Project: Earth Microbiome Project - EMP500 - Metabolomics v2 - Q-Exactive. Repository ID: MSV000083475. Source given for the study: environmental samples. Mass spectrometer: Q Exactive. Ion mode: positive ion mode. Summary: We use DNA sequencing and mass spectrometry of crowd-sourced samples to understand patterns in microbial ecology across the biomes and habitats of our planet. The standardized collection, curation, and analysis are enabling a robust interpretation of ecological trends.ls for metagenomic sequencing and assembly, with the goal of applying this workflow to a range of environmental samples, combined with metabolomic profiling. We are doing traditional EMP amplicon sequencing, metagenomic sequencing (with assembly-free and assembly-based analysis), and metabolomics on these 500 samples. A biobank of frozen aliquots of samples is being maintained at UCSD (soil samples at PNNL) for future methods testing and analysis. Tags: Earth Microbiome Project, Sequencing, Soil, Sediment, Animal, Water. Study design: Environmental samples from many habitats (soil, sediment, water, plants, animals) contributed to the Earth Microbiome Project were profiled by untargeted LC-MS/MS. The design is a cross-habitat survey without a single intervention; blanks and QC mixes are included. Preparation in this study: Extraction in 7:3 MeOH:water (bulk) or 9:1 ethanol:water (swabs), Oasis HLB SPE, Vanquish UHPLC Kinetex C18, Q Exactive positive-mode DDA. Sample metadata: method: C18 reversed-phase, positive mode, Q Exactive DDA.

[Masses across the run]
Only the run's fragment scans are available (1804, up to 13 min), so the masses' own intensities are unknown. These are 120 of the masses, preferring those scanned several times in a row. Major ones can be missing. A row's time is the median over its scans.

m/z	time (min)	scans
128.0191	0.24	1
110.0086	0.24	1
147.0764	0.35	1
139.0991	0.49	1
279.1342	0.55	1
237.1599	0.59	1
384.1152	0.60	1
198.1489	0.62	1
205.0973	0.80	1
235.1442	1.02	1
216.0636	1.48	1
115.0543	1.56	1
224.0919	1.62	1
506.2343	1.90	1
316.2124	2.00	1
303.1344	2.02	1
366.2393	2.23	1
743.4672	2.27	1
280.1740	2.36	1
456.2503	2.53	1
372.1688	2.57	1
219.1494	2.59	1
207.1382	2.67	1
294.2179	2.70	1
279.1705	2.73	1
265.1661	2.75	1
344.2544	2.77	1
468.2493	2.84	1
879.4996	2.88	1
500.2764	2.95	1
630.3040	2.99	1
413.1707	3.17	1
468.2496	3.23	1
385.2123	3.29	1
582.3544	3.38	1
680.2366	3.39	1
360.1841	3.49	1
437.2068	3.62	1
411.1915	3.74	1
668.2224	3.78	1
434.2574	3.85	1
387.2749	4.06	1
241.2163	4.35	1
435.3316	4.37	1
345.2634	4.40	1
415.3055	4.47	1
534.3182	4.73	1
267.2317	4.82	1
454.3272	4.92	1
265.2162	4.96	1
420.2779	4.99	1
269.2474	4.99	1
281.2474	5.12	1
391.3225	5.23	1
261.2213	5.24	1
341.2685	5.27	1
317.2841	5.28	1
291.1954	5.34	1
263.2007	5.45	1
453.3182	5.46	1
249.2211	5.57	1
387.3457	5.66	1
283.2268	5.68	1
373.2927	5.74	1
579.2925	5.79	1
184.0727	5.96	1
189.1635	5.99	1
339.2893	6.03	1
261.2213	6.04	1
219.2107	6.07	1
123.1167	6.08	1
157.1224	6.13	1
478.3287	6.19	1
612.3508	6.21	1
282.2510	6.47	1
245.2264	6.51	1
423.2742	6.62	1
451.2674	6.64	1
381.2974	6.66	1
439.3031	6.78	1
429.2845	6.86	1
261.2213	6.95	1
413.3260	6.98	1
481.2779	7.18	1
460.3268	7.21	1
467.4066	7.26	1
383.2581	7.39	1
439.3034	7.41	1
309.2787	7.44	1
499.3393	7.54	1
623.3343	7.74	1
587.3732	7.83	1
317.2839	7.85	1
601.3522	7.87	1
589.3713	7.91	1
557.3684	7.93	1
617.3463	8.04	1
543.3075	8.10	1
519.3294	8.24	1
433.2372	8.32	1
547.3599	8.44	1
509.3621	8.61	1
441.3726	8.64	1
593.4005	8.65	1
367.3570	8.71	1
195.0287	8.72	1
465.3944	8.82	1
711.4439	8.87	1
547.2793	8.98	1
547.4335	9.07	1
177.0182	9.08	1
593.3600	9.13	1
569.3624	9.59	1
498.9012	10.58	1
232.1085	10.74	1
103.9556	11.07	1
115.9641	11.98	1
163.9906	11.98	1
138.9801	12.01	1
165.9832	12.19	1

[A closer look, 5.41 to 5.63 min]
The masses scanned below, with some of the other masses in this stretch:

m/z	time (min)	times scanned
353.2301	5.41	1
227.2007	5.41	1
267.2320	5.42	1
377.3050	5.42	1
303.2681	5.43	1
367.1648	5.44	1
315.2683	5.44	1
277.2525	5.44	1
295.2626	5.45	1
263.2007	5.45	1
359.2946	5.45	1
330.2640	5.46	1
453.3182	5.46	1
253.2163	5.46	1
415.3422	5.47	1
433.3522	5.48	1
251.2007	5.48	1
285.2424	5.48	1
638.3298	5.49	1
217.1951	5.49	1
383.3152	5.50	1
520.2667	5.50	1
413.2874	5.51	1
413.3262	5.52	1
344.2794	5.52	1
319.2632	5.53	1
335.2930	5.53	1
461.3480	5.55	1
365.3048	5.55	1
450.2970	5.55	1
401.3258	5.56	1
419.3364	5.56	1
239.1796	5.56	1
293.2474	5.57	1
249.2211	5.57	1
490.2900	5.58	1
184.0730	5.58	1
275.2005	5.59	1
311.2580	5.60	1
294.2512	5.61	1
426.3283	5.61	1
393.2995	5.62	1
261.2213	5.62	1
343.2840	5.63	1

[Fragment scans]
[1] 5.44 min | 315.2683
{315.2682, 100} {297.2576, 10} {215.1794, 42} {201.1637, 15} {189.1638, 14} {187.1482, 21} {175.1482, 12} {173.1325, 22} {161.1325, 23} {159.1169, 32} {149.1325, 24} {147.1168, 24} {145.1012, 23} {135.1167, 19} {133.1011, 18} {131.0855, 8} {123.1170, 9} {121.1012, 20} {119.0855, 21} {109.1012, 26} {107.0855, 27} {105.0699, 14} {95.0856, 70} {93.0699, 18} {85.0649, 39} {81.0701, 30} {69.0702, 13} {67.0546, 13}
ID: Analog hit: 24-oxocholesterol (LMST01010133) | CC(C)C(=O)CCC(C)C1CCC2C3CC=C4CC(O)CCC4(C)C3CCC12C | [M+H-H2O]+ | delta -68.0626 | -C5H8. That gives C22H35O+. The link is tentative.
Assigned peaks: m/z 67.0546 C5H7+ | m/z 69.0702 C5H9+ | m/z 81.0701 C6H9+ | m/z 93.0699 C7H9+ | m/z 95.0856 C7H11+ | m/z 105.0699 C8H9+ | m/z 107.0855 C8H11+ | m/z 109.1012 C8H13+ | m/z 119.0855 C9H11+ | m/z 123.1170 C9H15+ | m/z 131.0855 C10H11+ | m/z 133.1011 C10H13+ | m/z 145.1012 C11H13+ | m/z 147.1168 C11H15+ | m/z 149.1325 C11H17+ | m/z 159.1169 C12H15+ | m/z 161.1325 C12H17+ | m/z 173.1325 C13H17+ | m/z 175.1482 C13H19+ | m/z 187.1482 C14H19+ | m/z 189.1638 C14H21+ | m/z 201.1637 C15H21+ | m/z 215.1794 C16H23+ | m/z 297.2576 C22H33+ (loss of H2O) | m/z 315.2682 precursor

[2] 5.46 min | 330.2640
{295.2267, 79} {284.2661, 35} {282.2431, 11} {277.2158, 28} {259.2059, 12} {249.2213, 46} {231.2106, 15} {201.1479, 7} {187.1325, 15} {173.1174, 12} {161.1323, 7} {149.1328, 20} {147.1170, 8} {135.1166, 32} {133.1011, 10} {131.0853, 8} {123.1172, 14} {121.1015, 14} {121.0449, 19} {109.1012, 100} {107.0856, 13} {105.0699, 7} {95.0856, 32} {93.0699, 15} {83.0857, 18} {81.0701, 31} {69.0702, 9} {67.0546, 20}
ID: Ion C18H36NO4+, likely [M+NH4]+ of C18H32O4; structure open.
Assigned peaks: m/z 67.0546 C5H7+ | m/z 69.0702 C5H9+ | m/z 81.0701 C6H9+ | m/z 83.0857 C6H11+ | m/z 93.0699 C7H9+ | m/z 95.0856 C7H11+ | m/z 105.0699 C8H9+ | m/z 107.0856 C8H11+ | m/z 109.1012 C8H13+ | m/z 123.1172 C9H15+ | m/z 131.0853 C10H11+ | m/z 133.1011 C10H13+ | m/z 147.1170 C11H15+ | m/z 149.1328 C11H17+ | m/z 161.1323 C12H17+ | m/z 173.1174 C9H17O3+ | m/z 187.1325 C10H19O3+ | m/z 201.1479 C11H21O3+ | m/z 231.2106 C17H27+ | m/z 249.2213 C17H29O+ | m/z 259.2059 C18H27O+ | m/z 277.2158 C18H29O2+ (loss of 2 H2O + NH3) | m/z 282.2431 C17H32NO2+ (loss of CH4O2) | m/z 295.2267 C18H31O3+ (loss of H2O + NH3)

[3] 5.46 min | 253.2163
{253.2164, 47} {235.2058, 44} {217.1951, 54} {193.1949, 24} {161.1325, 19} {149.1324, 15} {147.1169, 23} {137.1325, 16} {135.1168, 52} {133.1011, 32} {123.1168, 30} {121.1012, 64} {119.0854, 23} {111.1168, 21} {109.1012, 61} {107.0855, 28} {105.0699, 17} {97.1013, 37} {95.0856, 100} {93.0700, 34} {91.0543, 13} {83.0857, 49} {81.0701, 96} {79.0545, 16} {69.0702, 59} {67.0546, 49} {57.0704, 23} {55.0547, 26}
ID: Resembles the [M+H-H2O]+ spectrum of FA 18:1;O2 (m/z 297.2424); the precursor differs by -C2H4O. Ion formula C16H29O2+. Treat the relationship as a lead only.
Assigned peaks: m/z 55.0547 C4H7+ | m/z 57.0704 C4H9+ | m/z 67.0546 C5H7+ | m/z 69.0702 C5H9+ | m/z 79.0545 C6H7+ | m/z 81.0701 C6H9+ | m/z 83.0857 C6H11+ | m/z 91.0543 C7H7+ | m/z 93.0700 C7H9+ | m/z 95.0856 C7H11+ | m/z 97.1013 C7H13+ | m/z 105.0699 C8H9+ | m/z 107.0855 C8H11+ | m/z 109.1012 C8H13+ | m/z 111.1168 C8H15+ | m/z 119.0854 C9H11+ | m/z 123.1168 C9H15+ | m/z 133.1011 C10H13+ | m/z 137.1325 C10H17+ | m/z 149.1324 C11H17+ | m/z 217.1951 C16H25+ (loss of 2 H2O) | m/z 235.2058 C16H27O+ (loss of H2O) | m/z 253.2164 precursor

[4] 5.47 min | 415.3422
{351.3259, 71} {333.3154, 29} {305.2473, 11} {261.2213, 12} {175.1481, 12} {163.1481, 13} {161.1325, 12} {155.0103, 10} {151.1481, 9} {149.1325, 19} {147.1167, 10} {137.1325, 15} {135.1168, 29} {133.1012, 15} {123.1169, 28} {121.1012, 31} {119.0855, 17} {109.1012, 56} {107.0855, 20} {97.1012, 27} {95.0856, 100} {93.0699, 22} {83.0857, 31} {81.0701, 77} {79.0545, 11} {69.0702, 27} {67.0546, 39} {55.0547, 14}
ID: Ion C24H47O5+, likely [M+H]+ of C24H46O5; structure open.
Assigned peaks: m/z 55.0547 C4H7+ | m/z 67.0546 C5H7+ | m/z 69.0702 C5H9+ | m/z 79.0545 C6H7+ | m/z 81.0701 C6H9+ | m/z 83.0857 C6H11+ | m/z 93.0699 C7H9+ | m/z 95.0856 C7H11+ | m/z 97.1012 C7H13+ | m/z 107.0855 C8H11+ | m/z 109.1012 C8H13+ | m/z 119.0855 C9H11+ | m/z 123.1169 C9H15+ | m/z 133.1012 C10H13+ | m/z 137.1325 C10H17+ | m/z 147.1167 C11H15+ | m/z 149.1325 C11H17+ | m/z 151.1481 C11H19+ | m/z 161.1325 C12H17+ | m/z 163.1481 C12H19+ | m/z 175.1481 C13H19+ | m/z 333.3154 C23H41O+ | m/z 351.3259 C23H43O2+ (loss of CH2O2 + H2O)

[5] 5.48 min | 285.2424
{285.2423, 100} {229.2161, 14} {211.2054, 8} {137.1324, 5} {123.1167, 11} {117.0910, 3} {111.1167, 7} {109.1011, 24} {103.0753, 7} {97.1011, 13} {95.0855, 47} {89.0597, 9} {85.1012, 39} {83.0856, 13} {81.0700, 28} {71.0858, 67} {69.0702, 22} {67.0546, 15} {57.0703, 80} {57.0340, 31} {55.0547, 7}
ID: Ion formula C17H33O3+; adduct and structure open. Likely class: Glycerolipids.
Assigned peaks: m/z 55.0547 C4H7+ | m/z 57.0340 C3H5O+ | m/z 57.0703 C4H9+ | m/z 67.0546 C5H7+ | m/z 69.0702 C5H9+ | m/z 71.0858 C5H11+ | m/z 81.0700 C6H9+ | m/z 83.0856 C6H11+ | m/z 85.1012 C6H13+ | m/z 95.0855 C7H11+ | m/z 97.1011 C7H13+ | m/z 103.0753 C5H11O2+ | m/z 109.1011 C8H13+ | m/z 111.1167 C8H15+ | m/z 123.1167 C9H15+ | m/z 137.1324 C10H17+ | m/z 211.2054 C14H27O+ (loss of C3H6O2) | m/z 229.2161 C14H29O2+ (loss of C3H4O) | m/z 285.2423 precursor

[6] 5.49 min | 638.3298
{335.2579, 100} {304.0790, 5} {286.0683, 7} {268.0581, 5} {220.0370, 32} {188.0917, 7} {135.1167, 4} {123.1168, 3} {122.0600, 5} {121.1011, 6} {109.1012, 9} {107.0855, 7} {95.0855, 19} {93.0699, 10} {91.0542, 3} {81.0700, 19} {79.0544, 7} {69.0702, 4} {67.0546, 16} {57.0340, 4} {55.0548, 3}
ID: Ion formula C29H53NO12P+; adduct and structure open. Likely class: Glycerophospholipids.
Assigned peaks: m/z 57.0340 C3H5O+ | m/z 67.0546 C5H7+ | m/z 69.0702 C5H9+ | m/z 79.0544 C6H7+ | m/z 81.0700 C6H9+ | m/z 93.0699 C7H9+ | m/z 95.0855 C7H11+ | m/z 107.0855 C8H11+ | m/z 109.1012 C8H13+ | m/z 122.0600 C7H8NO+ | m/z 188.0917 C8H14NO4+ | m/z 220.0370 C7H11NO5P+ | m/z 268.0581 C8H15NO7P+ | m/z 286.0683 C8H17NO8P+ | m/z 304.0790 C8H19NO9P+ | m/z 335.2579 C21H35O3+

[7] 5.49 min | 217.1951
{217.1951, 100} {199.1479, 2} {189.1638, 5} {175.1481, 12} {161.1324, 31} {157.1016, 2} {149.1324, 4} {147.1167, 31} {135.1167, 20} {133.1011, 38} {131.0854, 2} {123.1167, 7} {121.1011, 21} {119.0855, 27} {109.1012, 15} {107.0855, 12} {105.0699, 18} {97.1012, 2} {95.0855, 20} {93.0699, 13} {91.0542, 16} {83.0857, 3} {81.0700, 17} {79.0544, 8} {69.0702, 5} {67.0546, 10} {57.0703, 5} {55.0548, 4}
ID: Ion formula C16H25+; adduct and structure open.
Assigned peaks: m/z 55.0548 C4H7+ | m/z 57.0703 C4H9+ | m/z 67.0546 C5H7+ | m/z 69.0702 C5H9+ | m/z 79.0544 C6H7+ | m/z 81.0700 C6H9+ | m/z 83.0857 C6H11+ | m/z 91.0542 C7H7+ | m/z 93.0699 C7H9+ | m/z 95.0855 C7H11+ | m/z 97.1012 C7H13+ | m/z 105.0699 C8H9+ | m/z 107.0855 C8H11+ | m/z 109.1012 C8H13+ | m/z 119.0855 C9H11+ (loss of C7H14) | m/z 123.1167 C9H15+ (loss of C7H10) | m/z 131.0854 C10H11+ (loss of C6H14) | m/z 133.1011 C10H13+ (loss of C6H12) | m/z 147.1167 C11H15+ (loss of C5H10) | m/z 149.1324 C11H17+ (loss of C5H8) | m/z 161.1324 C12H17+ (loss of C4H8) | m/z 175.1481 C13H19+ (loss of C3H6) | m/z 189.1638 C14H21+ (loss of C2H4) | m/z 217.1951 precursor

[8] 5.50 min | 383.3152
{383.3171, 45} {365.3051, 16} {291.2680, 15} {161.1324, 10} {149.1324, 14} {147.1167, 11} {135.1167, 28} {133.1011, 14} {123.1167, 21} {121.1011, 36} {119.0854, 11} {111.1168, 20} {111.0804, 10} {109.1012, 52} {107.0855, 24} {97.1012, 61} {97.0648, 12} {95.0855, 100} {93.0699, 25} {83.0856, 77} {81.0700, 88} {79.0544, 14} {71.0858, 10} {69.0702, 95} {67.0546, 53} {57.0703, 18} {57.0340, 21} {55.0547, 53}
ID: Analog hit: FA 22:1 | [M+H]+ | delta +43.9898 | +CO2. Likely C23H42O4, observed as [M+H]+. Suggests a carboxyl group added.
Assigned peaks: m/z 55.0547 C4H7+ | m/z 57.0340 C3H5O+ | m/z 57.0703 C4H9+ | m/z 67.0546 C5H7+ | m/z 69.0702 C5H9+ | m/z 71.0858 C5H11+ | m/z 79.0544 C6H7+ | m/z 81.0700 C6H9+ | m/z 83.0856 C6H11+ | m/z 93.0699 C7H9+ | m/z 95.0855 C7H11+ | m/z 97.0648 C6H9O+ | m/z 97.1012 C7H13+ | m/z 107.0855 C8H11+ | m/z 109.1012 C8H13+ | m/z 111.0804 C7H11O+ | m/z 111.1168 C8H15+ | m/z 123.1167 C9H15+ | m/z 149.1324 C11H17+ | m/z 365.3051 C23H41O3+ (loss of H2O) | m/z 383.3171 precursor

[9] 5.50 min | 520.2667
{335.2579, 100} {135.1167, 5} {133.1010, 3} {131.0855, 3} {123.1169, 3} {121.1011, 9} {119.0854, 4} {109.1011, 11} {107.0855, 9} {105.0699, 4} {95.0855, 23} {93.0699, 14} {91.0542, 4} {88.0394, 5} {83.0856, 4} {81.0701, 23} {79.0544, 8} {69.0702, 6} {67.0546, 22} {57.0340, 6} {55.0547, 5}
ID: Ion formula C24H43NO9P+; adduct and structure open. Likely class: Glycerophospholipids.
Assigned peaks: m/z 55.0547 C4H7+ | m/z 57.0340 C3H5O+ | m/z 67.0546 C5H7+ | m/z 69.0702 C5H9+ | m/z 79.0544 C6H7+ | m/z 81.0701 C6H9+ | m/z 88.0394 C3H6NO2+ | m/z 91.0542 C7H7+ | m/z 93.0699 C7H9+ | m/z 95.0855 C7H11+ | m/z 107.0855 C8H11+ | m/z 109.1011 C8H13+ | m/z 335.2579 C21H35O3+

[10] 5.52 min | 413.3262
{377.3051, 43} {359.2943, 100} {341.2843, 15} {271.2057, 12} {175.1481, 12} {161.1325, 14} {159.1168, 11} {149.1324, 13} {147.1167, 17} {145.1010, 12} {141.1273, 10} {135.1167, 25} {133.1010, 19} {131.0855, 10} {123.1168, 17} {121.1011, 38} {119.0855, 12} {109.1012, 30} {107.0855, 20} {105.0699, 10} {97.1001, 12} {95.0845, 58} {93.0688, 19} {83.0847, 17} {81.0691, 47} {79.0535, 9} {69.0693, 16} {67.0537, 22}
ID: Ion C24H45O5+, likely [M+H]+ of C24H44O5; structure open.
Assigned peaks: m/z 67.0537 C5H7+ | m/z 69.0693 C5H9+ | m/z 79.0535 C6H7+ | m/z 81.0691 C6H9+ | m/z 83.0847 C6H11+ | m/z 105.0699 C8H9+ | m/z 107.0855 C8H11+ | m/z 109.1012 C8H13+ | m/z 119.0855 C9H11+ | m/z 123.1168 C9H15+ | m/z 131.0855 C10H11+ | m/z 133.1010 C10H13+ | m/z 141.1273 C9H17O+ | m/z 145.1010 C11H13+ | m/z 147.1167 C11H15+ | m/z 149.1324 C11H17+ | m/z 159.1168 C12H15+ | m/z 161.1325 C12H17+ | m/z 175.1481 C13H19+ | m/z 341.2843 C24H37O+ | m/z 359.2943 C24H39O2+ (loss of 3 H2O) | m/z 377.3051 C24H41O3+ (loss of 2 H2O)

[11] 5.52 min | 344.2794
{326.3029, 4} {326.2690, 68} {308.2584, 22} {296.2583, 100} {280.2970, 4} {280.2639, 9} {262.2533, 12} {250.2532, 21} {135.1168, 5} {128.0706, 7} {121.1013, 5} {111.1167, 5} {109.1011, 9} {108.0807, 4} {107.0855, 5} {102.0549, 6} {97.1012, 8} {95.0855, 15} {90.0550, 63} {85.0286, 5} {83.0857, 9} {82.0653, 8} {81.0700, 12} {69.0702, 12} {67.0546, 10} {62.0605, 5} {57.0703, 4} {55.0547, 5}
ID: Ion formula C19H38NO4+; adduct and structure open.
Assigned peaks: m/z 55.0547 C4H7+ | m/z 57.0703 C4H9+ | m/z 62.0605 C2H8NO+ | m/z 67.0546 C5H7+ | m/z 69.0702 C5H9+ | m/z 81.0700 C6H9+ | m/z 82.0653 C5H8N+ | m/z 83.0857 C6H11+ | m/z 85.0286 C4H5O2+ | m/z 90.0550 C3H8NO2+ | m/z 95.0855 C7H11+ | m/z 97.1012 C7H13+ | m/z 102.0549 C4H8NO2+ | m/z 107.0855 C8H11+ | m/z 109.1011 C8H13+ | m/z 111.1167 C8H15+ | m/z 128.0706 C6H10NO2+ | m/z 250.2532 C17H32N+ (loss of C2H6O4) | m/z 262.2533 C18H32N+ | m/z 280.2639 C18H34NO+ (loss of CH2O2 + H2O) | m/z 296.2583 C18H34NO2+ (loss of CH4O2) | m/z 308.2584 C19H34NO2+ (loss of 2 H2O) | m/z 326.2690 C19H36NO3+ (loss of H2O)

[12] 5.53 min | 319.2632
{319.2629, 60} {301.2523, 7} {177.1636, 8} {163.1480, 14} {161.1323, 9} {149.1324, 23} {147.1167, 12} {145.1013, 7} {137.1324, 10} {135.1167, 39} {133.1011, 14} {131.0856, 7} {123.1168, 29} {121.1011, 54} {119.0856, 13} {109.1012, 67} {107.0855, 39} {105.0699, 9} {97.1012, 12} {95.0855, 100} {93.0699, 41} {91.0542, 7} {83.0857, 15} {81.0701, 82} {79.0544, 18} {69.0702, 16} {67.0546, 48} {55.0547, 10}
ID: Ion formula C21H35O2+; adduct and structure open.
Assigned peaks: m/z 55.0547 C4H7+ | m/z 67.0546 C5H7+ | m/z 69.0702 C5H9+ | m/z 79.0544 C6H7+ | m/z 81.0701 C6H9+ | m/z 83.0857 C6H11+ | m/z 91.0542 C7H7+ | m/z 93.0699 C7H9+ | m/z 95.0855 C7H11+ | m/z 97.1012 C7H13+ | m/z 105.0699 C8H9+ | m/z 107.0855 C8H11+ | m/z 109.1012 C8H13+ | m/z 119.0856 C9H11+ | m/z 123.1168 C9H15+ | m/z 131.0856 C10H11+ | m/z 133.1011 C10H13+ | m/z 137.1324 C10H17+ | m/z 145.1013 C11H13+ | m/z 147.1167 C11H15+ | m/z 149.1324 C11H17+ | m/z 161.1323 C12H17+ | m/z 163.1480 C12H19+ | m/z 177.1636 C13H21+ | m/z 301.2523 C21H33O+ (loss of H2O) | m/z 319.2629 precursor

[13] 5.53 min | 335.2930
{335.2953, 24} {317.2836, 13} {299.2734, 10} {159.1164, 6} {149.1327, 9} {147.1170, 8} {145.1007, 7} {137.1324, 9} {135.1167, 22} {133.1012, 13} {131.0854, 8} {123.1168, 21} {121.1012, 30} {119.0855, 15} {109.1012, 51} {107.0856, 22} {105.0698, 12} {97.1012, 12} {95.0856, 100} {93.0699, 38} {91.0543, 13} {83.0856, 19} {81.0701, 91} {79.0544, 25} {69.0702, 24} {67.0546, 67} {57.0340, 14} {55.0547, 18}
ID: Ion formula C22H39O2+; adduct and structure open.
Assigned peaks: m/z 55.0547 C4H7+ | m/z 57.0340 C3H5O+ | m/z 67.0546 C5H7+ | m/z 69.0702 C5H9+ | m/z 79.0544 C6H7+ | m/z 81.0701 C6H9+ | m/z 83.0856 C6H11+ | m/z 91.0543 C7H7+ | m/z 93.0699 C7H9+ | m/z 95.0856 C7H11+ | m/z 97.1012 C7H13+ | m/z 105.0698 C8H9+ | m/z 107.0856 C8H11+ | m/z 109.1012 C8H13+ | m/z 119.0855 C9H11+ | m/z 123.1168 C9H15+ | m/z 131.0854 C10H11+ | m/z 133.1012 C10H13+ | m/z 137.1324 C10H17+ | m/z 145.1007 C11H13+ | m/z 147.1170 C11H15+ | m/z 149.1327 C11H17+ | m/z 159.1164 C12H15+ | m/z 299.2734 C22H35+ (loss of 2 H2O) | m/z 317.2836 C22H37O+ (loss of H2O) | m/z 335.2953 precursor

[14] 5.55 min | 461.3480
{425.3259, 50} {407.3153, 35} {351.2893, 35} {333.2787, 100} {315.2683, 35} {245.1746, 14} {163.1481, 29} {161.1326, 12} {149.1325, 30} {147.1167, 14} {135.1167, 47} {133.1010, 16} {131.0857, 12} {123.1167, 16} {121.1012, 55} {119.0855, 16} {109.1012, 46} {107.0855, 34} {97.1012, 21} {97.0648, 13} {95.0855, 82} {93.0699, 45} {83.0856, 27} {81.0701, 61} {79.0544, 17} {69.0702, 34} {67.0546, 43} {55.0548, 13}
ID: Ion C25H49O7+, likely [M+H]+ of C25H48O7; structure open.
Assigned peaks: m/z 55.0548 C4H7+ | m/z 67.0546 C5H7+ | m/z 69.0702 C5H9+ | m/z 79.0544 C6H7+ | m/z 81.0701 C6H9+ | m/z 83.0856 C6H11+ | m/z 93.0699 C7H9+ | m/z 95.0855 C7H11+ | m/z 97.0648 C6H9O+ | m/z 97.1012 C7H13+ | m/z 107.0855 C8H11+ | m/z 109.1012 C8H13+ | m/z 119.0855 C9H11+ | m/z 123.1167 C9H15+ | m/z 131.0857 C10H11+ | m/z 133.1010 C10H13+ | m/z 147.1167 C11H15+ | m/z 149.1325 C11H17+ | m/z 161.1326 C12H17+ | m/z 163.1481 C12H19+ | m/z 245.1746 C13H25O4+ | m/z 315.2683 C22H35O+ | m/z 333.2787 C22H37O2+ | m/z 351.2893 C22H39O3+ | m/z 407.3153 C25H43O4+ (loss of 3 H2O) | m/z 425.3259 C25H45O5+ (loss of 2 H2O)

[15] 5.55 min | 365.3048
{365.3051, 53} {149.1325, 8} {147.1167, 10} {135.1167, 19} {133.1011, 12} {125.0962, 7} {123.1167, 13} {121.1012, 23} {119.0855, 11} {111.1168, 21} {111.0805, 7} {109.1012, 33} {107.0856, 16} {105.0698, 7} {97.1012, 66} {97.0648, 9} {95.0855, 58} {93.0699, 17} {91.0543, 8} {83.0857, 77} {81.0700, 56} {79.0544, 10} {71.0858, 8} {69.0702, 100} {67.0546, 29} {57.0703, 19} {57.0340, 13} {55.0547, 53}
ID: Appears at about the same time as scan 8, and together they fit one molecule, C23H42O4, as [M+H]+ there and [M+H-H2O]+ here. That would make the ion C23H41O3+.
Assigned peaks: m/z 55.0547 C4H7+ | m/z 57.0340 C3H5O+ | m/z 57.0703 C4H9+ | m/z 67.0546 C5H7+ | m/z 69.0702 C5H9+ | m/z 71.0858 C5H11+ | m/z 79.0544 C6H7+ | m/z 81.0700 C6H9+ | m/z 83.0857 C6H11+ | m/z 91.0543 C7H7+ | m/z 93.0699 C7H9+ | m/z 95.0855 C7H11+ | m/z 97.0648 C6H9O+ | m/z 97.1012 C7H13+ | m/z 105.0698 C8H9+ | m/z 107.0856 C8H11+ | m/z 109.1012 C8H13+ | m/z 111.0805 C7H11O+ | m/z 111.1168 C8H15+ | m/z 119.0855 C9H11+ | m/z 123.1167 C9H15+ | m/z 125.0962 C8H13O+ | m/z 133.1011 C10H13+ | m/z 147.1167 C11H15+ | m/z 149.1325 C11H17+ | m/z 365.3051 precursor

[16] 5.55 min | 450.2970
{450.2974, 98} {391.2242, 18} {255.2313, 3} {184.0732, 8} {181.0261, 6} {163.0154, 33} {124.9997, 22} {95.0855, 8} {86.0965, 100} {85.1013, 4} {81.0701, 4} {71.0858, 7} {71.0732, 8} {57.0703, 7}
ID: Ion formula C22H45NO6P+; adduct and structure open. Likely class: Glycerophospholipids.
Assigned peaks: m/z 57.0703 C4H9+ | m/z 71.0858 C5H11+ | m/z 86.0965 C5H12N+ | m/z 95.0855 C7H11+ | m/z 124.9997 C2H6O4P+ | m/z 163.0154 C5H8O4P+ | m/z 181.0261 C5H10O5P+ | m/z 184.0732 C5H15NO4P+ | m/z 391.2242 C19H36O6P+ (loss of C3H9N) | m/z 450.2974 precursor

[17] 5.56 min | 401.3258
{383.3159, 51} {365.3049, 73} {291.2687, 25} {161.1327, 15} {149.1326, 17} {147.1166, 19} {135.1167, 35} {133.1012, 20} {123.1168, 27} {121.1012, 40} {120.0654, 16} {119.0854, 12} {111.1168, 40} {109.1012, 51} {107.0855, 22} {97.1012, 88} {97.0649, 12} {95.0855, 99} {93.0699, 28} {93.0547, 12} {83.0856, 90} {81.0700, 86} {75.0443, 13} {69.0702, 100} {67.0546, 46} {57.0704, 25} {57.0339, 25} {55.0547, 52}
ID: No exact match. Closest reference: MG 18:1 ([M+H]+ 357.2999), shifted by +44.0262 (+C2H4O). Ion C23H45O5+, neutral C23H44O5. The scaffold is a hypothesis.
Assigned peaks: m/z 55.0547 C4H7+ | m/z 57.0339 C3H5O+ | m/z 57.0704 C4H9+ | m/z 67.0546 C5H7+ | m/z 69.0702 C5H9+ | m/z 81.0700 C6H9+ | m/z 83.0856 C6H11+ | m/z 93.0699 C7H9+ | m/z 95.0855 C7H11+ | m/z 97.0649 C6H9O+ | m/z 97.1012 C7H13+ | m/z 107.0855 C8H11+ | m/z 109.1012 C8H13+ | m/z 111.1168 C8H15+ | m/z 123.1168 C9H15+ | m/z 149.1326 C11H17+ | m/z 291.2687 C20H35O+ | m/z 383.3159 C23H43O4+ (loss of H2O)

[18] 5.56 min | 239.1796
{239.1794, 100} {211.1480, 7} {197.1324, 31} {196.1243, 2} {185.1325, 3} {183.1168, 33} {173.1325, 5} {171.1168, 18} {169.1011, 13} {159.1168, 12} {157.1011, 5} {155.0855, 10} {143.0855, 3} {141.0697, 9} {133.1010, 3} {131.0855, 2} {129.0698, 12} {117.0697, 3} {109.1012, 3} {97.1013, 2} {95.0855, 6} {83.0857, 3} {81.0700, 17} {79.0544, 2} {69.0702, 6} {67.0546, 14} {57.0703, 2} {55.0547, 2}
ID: Ion formula C18H23+; adduct and structure open.
Assigned peaks: m/z 55.0547 C4H7+ | m/z 57.0703 C4H9+ | m/z 67.0546 C5H7+ | m/z 69.0702 C5H9+ | m/z 79.0544 C6H7+ | m/z 81.0700 C6H9+ | m/z 83.0857 C6H11+ | m/z 95.0855 C7H11+ | m/z 97.1013 C7H13+ | m/z 109.1012 C8H13+ | m/z 117.0697 C9H9+ | m/z 129.0698 C10H9+ | m/z 131.0855 C10H11+ | m/z 133.1010 C10H13+ | m/z 141.0697 C11H9+ (loss of C7H14) | m/z 143.0855 C11H11+ (loss of C7H12) | m/z 155.0855 C12H11+ (loss of C6H12) | m/z 157.1011 C12H13+ (loss of C6H10) | m/z 159.1168 C12H15+ (loss of C6H8) | m/z 169.1011 C13H13+ (loss of C5H10) | m/z 171.1168 C13H15+ (loss of C5H8) | m/z 173.1325 C13H17+ (loss of C5H6) | m/z 183.1168 C14H15+ (loss of C4H8) | m/z 185.1325 C14H17+ (loss of C4H6) | m/z 197.1324 C15H17+ (loss of C3H6) | m/z 211.1480 C16H19+ (loss of C2H4) | m/z 239.1794 precursor

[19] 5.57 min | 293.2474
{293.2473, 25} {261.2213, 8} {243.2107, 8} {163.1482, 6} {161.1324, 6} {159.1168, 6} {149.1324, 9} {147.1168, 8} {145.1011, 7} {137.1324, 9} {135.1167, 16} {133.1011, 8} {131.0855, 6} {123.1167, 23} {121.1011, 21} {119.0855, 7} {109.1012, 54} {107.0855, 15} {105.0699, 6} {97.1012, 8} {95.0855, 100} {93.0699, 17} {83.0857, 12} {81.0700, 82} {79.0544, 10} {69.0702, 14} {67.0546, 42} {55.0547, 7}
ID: Ion formula C19H33O2+; adduct and structure open. Likely class: Fatty Acyls.
Assigned peaks: m/z 55.0547 C4H7+ | m/z 67.0546 C5H7+ | m/z 69.0702 C5H9+ | m/z 79.0544 C6H7+ | m/z 81.0700 C6H9+ | m/z 83.0857 C6H11+ | m/z 93.0699 C7H9+ | m/z 95.0855 C7H11+ | m/z 97.1012 C7H13+ | m/z 105.0699 C8H9+ | m/z 107.0855 C8H11+ | m/z 109.1012 C8H13+ | m/z 119.0855 C9H11+ | m/z 123.1167 C9H15+ | m/z 131.0855 C10H11+ | m/z 133.1011 C10H13+ | m/z 137.1324 C10H17+ | m/z 145.1011 C11H13+ | m/z 147.1168 C11H15+ | m/z 149.1324 C11H17+ | m/z 159.1168 C12H15+ | m/z 161.1324 C12H17+ | m/z 163.1482 C12H19+ | m/z 243.2107 C18H27+ | m/z 261.2213 C18H29O+ (loss of CH4O) | m/z 293.2473 precursor

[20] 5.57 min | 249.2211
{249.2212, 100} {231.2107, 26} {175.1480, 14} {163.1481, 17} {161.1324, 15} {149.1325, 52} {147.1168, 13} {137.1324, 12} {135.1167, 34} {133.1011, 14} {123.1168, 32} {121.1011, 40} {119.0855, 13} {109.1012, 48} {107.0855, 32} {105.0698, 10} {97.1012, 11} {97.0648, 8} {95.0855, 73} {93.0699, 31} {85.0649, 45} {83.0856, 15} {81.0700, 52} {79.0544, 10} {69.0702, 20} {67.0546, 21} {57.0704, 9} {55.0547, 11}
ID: Ion formula C17H29O+; adduct and structure open.
Assigned peaks: m/z 55.0547 C4H7+ | m/z 57.0704 C4H9+ | m/z 67.0546 C5H7+ | m/z 69.0702 C5H9+ | m/z 79.0544 C6H7+ | m/z 81.0700 C6H9+ | m/z 83.0856 C6H11+ | m/z 85.0649 C5H9O+ | m/z 93.0699 C7H9+ | m/z 95.0855 C7H11+ | m/z 97.0648 C6H9O+ | m/z 97.1012 C7H13+ | m/z 105.0698 C8H9+ | m/z 107.0855 C8H11+ | m/z 109.1012 C8H13+ | m/z 119.0855 C9H11+ | m/z 123.1168 C9H15+ | m/z 133.1011 C10H13+ | m/z 137.1324 C10H17+ | m/z 147.1168 C11H15+ | m/z 149.1325 C11H17+ | m/z 161.1324 C12H17+ (loss of C5H12O) | m/z 163.1481 C12H19+ (loss of C5H10O) | m/z 175.1480 C13H19+ (loss of C4H10O) | m/z 231.2107 C17H27+ (loss of H2O) | m/z 249.2212 precursor

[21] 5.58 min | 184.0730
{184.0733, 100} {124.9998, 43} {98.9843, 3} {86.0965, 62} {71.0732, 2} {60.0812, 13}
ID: Ion formula C5H15NO4P+; adduct and structure open.
Assigned peaks: m/z 60.0812 C3H10N+ | m/z 86.0965 C5H12N+ (loss of H3PO4) | m/z 98.9843 H4O4P+ (loss of C5H11N) | m/z 124.9998 C2H6O4P+ (loss of C3H9N) | m/z 184.0733 precursor

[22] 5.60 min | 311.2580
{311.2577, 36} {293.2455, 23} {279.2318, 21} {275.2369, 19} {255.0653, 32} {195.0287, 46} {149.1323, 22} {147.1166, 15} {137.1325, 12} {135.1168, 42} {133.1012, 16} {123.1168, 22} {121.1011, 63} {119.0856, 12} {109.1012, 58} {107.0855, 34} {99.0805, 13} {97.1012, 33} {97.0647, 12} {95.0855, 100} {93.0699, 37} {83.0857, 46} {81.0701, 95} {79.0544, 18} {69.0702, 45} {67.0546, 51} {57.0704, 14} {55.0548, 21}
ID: Ion formula C19H35O3+; adduct and structure open.
Assigned peaks: m/z 55.0548 C4H7+ | m/z 57.0704 C4H9+ | m/z 67.0546 C5H7+ | m/z 69.0702 C5H9+ | m/z 79.0544 C6H7+ | m/z 81.0701 C6H9+ | m/z 83.0857 C6H11+ | m/z 93.0699 C7H9+ | m/z 95.0855 C7H11+ | m/z 97.0647 C6H9O+ | m/z 97.1012 C7H13+ | m/z 99.0805 C6H11O+ | m/z 107.0855 C8H11+ | m/z 109.1012 C8H13+ | m/z 119.0856 C9H11+ | m/z 123.1168 C9H15+ | m/z 133.1012 C10H13+ | m/z 137.1325 C10H17+ | m/z 147.1166 C11H15+ | m/z 149.1323 C11H17+ | m/z 275.2369 C19H31O+ (loss of 2 H2O) | m/z 279.2318 C18H31O2+ (loss of CH4O) | m/z 311.2577 precursor

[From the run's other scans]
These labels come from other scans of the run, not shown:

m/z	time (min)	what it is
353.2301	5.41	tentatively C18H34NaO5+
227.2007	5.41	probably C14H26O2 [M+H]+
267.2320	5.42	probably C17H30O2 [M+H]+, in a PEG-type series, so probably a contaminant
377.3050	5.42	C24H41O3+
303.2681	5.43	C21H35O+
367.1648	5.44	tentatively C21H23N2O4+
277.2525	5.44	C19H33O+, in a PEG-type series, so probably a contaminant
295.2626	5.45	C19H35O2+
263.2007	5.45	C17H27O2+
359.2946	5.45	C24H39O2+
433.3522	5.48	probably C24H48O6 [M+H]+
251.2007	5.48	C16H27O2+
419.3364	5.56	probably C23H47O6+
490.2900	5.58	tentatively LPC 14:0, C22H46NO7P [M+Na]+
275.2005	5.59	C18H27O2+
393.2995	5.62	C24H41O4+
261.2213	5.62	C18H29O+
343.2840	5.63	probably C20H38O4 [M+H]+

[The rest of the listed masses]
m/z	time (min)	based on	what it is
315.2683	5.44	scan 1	C22H35O+
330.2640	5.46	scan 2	probably C18H32O4 [M+NH4]+
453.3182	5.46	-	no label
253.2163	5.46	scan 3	C16H29O2+
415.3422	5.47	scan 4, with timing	probably [M+H-H2O]+ of the molecule that gives 433.3522 (C24H48O6)
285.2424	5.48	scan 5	C17H33O3+, in a PEG-type series, so probably a contaminant
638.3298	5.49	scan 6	C29H53NO12P+
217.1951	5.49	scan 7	C16H25+
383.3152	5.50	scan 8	probably C23H42O4 [M+H]+
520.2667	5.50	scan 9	C24H43NO9P+
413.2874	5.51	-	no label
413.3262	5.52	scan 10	probably C24H44O5 [M+H]+
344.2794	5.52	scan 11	C19H38NO4+
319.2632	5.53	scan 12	C21H35O2+
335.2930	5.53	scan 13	C22H39O2+
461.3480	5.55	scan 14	probably C25H48O7 [M+H]+
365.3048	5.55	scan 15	C23H41O3+, in a PEG-type series, so probably a contaminant
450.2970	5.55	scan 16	C22H45NO6P+
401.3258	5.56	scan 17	probably C23H44O5 [M+H]+
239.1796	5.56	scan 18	C18H23+
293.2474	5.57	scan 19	C19H33O2+, in a PEG-type series, so probably a contaminant
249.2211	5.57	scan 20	C17H29O+, in a PEG-type series, so probably a contaminant
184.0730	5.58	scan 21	C5H15NO4P+
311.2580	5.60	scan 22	C19H35O3+, in a PEG-type series, so probably a contaminant
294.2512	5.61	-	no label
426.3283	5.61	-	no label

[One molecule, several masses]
- At 5.48 min, 2 masses probably come from one molecule, C24H48O6: 433.3522 [M+H]+ and 415.3422 [M+H-H2O]+.